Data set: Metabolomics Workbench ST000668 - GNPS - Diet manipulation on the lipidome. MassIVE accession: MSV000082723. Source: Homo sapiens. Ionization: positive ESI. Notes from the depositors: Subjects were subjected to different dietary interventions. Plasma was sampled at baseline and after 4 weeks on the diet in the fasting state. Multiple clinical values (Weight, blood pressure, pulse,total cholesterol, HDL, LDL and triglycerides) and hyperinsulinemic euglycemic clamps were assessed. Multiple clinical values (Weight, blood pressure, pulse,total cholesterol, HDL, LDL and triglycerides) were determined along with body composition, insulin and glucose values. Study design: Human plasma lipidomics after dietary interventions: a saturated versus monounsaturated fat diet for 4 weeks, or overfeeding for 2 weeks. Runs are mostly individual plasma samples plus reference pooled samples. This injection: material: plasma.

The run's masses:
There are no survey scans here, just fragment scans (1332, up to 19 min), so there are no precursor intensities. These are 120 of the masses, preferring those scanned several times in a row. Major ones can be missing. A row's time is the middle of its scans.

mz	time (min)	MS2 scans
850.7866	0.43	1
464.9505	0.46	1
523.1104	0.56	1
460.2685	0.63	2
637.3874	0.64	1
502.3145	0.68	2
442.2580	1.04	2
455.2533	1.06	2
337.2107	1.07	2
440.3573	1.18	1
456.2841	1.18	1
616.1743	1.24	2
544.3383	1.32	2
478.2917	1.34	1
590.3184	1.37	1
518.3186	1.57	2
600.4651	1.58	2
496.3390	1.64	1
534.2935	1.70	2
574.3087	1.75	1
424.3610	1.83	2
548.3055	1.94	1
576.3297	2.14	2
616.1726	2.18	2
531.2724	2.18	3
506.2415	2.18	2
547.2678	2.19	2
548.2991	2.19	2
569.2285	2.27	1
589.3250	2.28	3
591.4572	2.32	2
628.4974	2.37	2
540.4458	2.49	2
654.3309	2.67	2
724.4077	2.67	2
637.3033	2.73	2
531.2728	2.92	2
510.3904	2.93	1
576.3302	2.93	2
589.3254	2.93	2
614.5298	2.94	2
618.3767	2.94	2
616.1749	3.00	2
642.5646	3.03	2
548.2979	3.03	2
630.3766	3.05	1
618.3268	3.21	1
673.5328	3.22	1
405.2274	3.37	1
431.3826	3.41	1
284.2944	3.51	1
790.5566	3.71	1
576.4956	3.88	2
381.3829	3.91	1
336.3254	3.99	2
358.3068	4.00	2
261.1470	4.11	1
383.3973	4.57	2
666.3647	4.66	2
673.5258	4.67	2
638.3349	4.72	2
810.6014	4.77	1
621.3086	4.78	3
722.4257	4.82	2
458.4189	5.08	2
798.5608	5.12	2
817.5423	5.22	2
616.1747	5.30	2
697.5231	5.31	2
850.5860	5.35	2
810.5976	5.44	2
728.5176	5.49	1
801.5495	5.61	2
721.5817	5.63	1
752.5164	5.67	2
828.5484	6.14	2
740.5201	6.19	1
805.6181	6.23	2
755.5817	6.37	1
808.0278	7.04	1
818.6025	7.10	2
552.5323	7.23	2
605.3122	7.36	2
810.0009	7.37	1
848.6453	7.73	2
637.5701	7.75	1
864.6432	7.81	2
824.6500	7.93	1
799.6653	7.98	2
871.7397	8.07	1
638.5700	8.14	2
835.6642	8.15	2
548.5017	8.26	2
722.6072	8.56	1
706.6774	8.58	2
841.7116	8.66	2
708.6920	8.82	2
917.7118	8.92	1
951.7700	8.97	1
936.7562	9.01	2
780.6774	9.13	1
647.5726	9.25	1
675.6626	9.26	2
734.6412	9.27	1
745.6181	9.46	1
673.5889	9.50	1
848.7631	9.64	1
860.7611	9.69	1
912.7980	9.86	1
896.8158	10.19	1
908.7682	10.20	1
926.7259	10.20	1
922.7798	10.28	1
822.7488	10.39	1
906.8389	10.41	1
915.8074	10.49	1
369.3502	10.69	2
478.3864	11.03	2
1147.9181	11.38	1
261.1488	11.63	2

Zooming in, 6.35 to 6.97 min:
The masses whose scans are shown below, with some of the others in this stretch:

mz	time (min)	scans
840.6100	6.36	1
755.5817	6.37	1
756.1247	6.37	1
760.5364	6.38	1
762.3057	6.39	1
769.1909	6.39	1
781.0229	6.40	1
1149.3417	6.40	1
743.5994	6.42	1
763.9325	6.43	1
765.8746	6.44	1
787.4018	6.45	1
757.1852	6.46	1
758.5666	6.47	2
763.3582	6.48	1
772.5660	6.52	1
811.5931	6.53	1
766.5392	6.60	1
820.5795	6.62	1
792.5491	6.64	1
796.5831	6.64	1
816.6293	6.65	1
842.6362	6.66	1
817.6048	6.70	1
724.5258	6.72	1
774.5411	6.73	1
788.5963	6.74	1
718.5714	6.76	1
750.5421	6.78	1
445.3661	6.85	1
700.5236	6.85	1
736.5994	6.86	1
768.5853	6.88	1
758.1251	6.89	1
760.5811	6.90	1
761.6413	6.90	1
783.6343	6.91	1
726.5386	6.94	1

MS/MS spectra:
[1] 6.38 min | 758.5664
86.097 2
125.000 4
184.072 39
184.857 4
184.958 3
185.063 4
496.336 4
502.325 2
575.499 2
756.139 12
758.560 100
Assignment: phosphatidylcholine; PC 34:2; C42H80NO8P; [M+H]+.
Peak formulas, by exact mass: m/z 758.560 C42H81NO8P+ precursor | m/z 575.499 C37H67O4+ | m/z 502.325 C26H49NO6P+ | m/z 496.336 C24H51NO7P+ | m/z 184.072 C5H15NO4P+ | m/z 125.000 C2H6O4P+

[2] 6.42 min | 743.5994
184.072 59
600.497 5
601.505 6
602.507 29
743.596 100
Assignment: Lipid: SM 37:2;O2 (C42H83N2O6P, [M+H]+).
Peak formulas, by exact mass: m/z 601.505 C34H70N2O4P+ | m/z 184.072 C5H15NO4P+

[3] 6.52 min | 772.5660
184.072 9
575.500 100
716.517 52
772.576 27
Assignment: Best ion formula, uncertain: C46H78NO8+. Confidence 0.61.
Peak formulas, by exact mass: m/z 772.576 C46H78NO8+ precursor | m/z 716.517 C43H72O8+• | m/z 575.500 C37H67O4+

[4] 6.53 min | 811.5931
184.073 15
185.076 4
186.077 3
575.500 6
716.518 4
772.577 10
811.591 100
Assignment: The ion is C45H84N2O8P+.

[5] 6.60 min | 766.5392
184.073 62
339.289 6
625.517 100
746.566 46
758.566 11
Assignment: The ion is C43H77NO8P+.

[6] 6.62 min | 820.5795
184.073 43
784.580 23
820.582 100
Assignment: Best ion formula, uncertain: C47H83NO8P+. Confidence 0.77.
Peak formulas, by exact mass: m/z 820.582 C47H83NO8P+ precursor | m/z 184.073 C5H15NO4P+

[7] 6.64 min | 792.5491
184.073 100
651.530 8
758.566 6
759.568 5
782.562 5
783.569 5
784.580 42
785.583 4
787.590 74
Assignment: The ion is C45H79NO8P+.

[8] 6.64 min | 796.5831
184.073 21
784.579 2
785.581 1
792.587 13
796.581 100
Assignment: Best ion formula, uncertain: C45H83NO8P+. Confidence 0.86. Class: Glycerophospholipids.
Peak formulas, by exact mass: m/z 796.581 C45H83NO8P+ precursor | m/z 184.073 C5H15NO4P+

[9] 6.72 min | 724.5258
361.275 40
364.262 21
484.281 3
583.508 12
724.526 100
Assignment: The ion is C41H75NO7P+. Confidence 1.00. Class: Glycerophospholipids.
Peak formulas, by exact mass: m/z 724.526 C41H75NO7P+ precursor | m/z 583.508 C39H67O3+ | m/z 484.281 C25H43NO6P+ | m/z 361.275 C23H37O3+

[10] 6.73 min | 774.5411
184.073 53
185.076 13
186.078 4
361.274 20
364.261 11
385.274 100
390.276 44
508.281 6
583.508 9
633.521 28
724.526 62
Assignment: The ion is C45H77NO7P+. Confidence 0.99. Class: Glycerophospholipids.
Peak formulas, by exact mass: m/z 724.526 C41H75NO7P+ loss of C4H2 | m/z 583.508 C39H67O3+ | m/z 508.281 C27H43NO6P+ | m/z 385.274 C25H37O3+ | m/z 361.274 C23H37O3+ | m/z 184.073 C5H15NO4P+

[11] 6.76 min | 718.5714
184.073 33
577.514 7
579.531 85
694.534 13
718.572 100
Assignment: C40H81NO7P+; most likely C40H80NO7P as [M+H]+. No structure assigned. Confidence 0.80. Class: Glycerophospholipids. This scan alone may not settle the call.
Peak formulas, by exact mass: m/z 718.572 C40H81NO7P+ precursor | m/z 579.531 C37H71O4+ | m/z 577.514 C37H69O4+ | m/z 184.073 C5H15NO4P+

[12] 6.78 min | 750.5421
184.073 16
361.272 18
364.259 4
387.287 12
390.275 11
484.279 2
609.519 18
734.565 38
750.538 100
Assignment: The ion is C43H77NO7P+. This scan alone may not settle the call. Confidence 0.91.
Peak formulas, by exact mass: m/z 750.538 C43H77NO7P+ precursor | m/z 484.279 C25H43NO6P+ | m/z 390.275 C20H41NO4P+ | m/z 387.287 C25H39O3+ | m/z 364.259 C18H39NO4P+ | m/z 361.272 C23H37O3+ | m/z 184.073 C5H15NO4P+

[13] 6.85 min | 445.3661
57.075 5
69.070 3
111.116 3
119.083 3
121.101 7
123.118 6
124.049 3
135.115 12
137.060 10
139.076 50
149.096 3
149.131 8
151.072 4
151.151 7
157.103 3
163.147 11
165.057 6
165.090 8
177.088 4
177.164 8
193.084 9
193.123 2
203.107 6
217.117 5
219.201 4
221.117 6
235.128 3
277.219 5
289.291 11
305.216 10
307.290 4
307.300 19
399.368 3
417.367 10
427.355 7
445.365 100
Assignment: The ion is C29H49O3+. This scan alone may not settle the call. Confidence 0.96.
Peak formulas, by exact mass: m/z 445.365 C29H49O3+ precursor | m/z 427.355 C29H47O2+ loss of H2O | m/z 307.300 C21H39O+ | m/z 221.117 C13H17O3+ | m/z 203.107 C13H15O2+ | m/z 193.123 C12H17O2+ | m/z 177.164 C13H21+ | m/z 163.147 C12H19+ | m/z 149.096 C10H13O+ | m/z 139.076 C8H11O2+ | m/z 137.060 C8H9O2+ | m/z 121.101 C9H13+ | m/z 111.116 C8H15+ | m/z 69.070 C5H9+
Ranked candidates for C29H48O3 [M+H]+: CC(=CCC1=C(C)C(=O)C2(C)OC2(C)C1=O)CCCC(C)CCCC(C)CCCC(C)C (7%) | Cc1c(C)c2c(c(C=O)c1O)CCC(C)(CCCC(C)CCCC(C)CCCC(C)C)O2 (3%) | other (90%)

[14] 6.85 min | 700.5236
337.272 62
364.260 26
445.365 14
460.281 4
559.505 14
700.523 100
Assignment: The ion is C39H75NO7P+. Confidence 1.00. Class: Glycerophospholipids.
Peak formulas, by exact mass: m/z 700.523 C39H75NO7P+ precursor | m/z 559.505 C37H67O3+ | m/z 460.281 C23H43NO6P+ | m/z 445.365 C29H49O3+ | m/z 364.260 C18H39NO4P+ | m/z 337.272 C21H37O3+

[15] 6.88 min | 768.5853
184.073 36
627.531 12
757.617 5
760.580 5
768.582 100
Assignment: Level 3: PC O-36:4 | C44H82NO7P | [M+H]+.
Peak formulas, by exact mass: m/z 768.582 C44H83NO7P+ precursor | m/z 627.531 C41H71O4+ | m/z 184.073 C5H15NO4P+

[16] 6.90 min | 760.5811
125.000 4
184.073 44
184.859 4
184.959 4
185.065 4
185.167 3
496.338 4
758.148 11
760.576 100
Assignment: Lipid: PC 34:1 (C42H82NO8P, [M+H]+). Sum composition; the individual chains are not resolved.
Peak formulas, by exact mass: m/z 760.576 C42H83NO8P+ precursor | m/z 496.338 C24H51NO7P+ | m/z 184.073 C5H15NO4P+ | m/z 125.000 C2H6O4P+

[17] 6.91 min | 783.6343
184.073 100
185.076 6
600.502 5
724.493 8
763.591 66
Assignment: [M+H]+ of SM 40:3;O2, C45H87N2O6P (rule-based lipid annotation).
Peak formulas, by exact mass: m/z 184.073 C5H15NO4P+

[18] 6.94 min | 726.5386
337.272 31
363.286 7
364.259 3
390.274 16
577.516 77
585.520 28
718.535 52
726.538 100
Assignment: C41H77NO7P+; most likely C41H76NO7P as [M+H]+. No structure assigned. Confidence 0.97. Class: Glycerophospholipids.
Peak formulas, by exact mass: m/z 726.538 C41H77NO7P+ precursor | m/z 585.520 C39H69O3+ | m/z 577.516 C37H69O4+ | m/z 390.274 C20H41NO4P+ | m/z 364.259 C18H39NO4P+ | m/z 337.272 C21H37O3+

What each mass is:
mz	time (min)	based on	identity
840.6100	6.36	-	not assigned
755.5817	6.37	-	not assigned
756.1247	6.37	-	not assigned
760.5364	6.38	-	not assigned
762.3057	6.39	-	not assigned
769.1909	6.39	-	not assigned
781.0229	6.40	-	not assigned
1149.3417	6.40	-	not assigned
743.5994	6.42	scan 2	SM 37:2;O2, C42H83N2O6P [M+H]+
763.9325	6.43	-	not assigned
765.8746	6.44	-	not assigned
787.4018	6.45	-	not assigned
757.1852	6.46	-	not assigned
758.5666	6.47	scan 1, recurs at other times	PC 34:2, C42H80NO8P [M+H]+ (perhaps background, or a peak's tail)
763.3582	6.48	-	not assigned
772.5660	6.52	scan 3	tentatively C46H78NO8+
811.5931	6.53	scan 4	probably C45H84N2O8P+
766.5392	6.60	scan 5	probably C43H77NO8P+
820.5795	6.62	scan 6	tentatively C47H83NO8P+
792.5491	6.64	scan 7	probably C45H79NO8P+
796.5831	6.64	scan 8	tentatively C45H83NO8P+
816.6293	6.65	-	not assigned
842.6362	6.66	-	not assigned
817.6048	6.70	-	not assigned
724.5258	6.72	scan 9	C41H75NO7P+
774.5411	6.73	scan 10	C45H77NO7P+
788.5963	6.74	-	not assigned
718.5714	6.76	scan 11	probably C40H80NO7P [M+H]+
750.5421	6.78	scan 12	probably C43H77NO7P+
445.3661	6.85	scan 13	probably C29H49O3+
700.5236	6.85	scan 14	C39H75NO7P+
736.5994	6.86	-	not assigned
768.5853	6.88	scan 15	PC O-36:4, C44H82NO7P [M+H]+
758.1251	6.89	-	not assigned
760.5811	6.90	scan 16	PC 34:1, C42H82NO8P [M+H]+
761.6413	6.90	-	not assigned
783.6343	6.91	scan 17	SM 40:3;O2, C45H87N2O6P [M+H]+
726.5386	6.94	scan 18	probably C41H76NO7P [M+H]+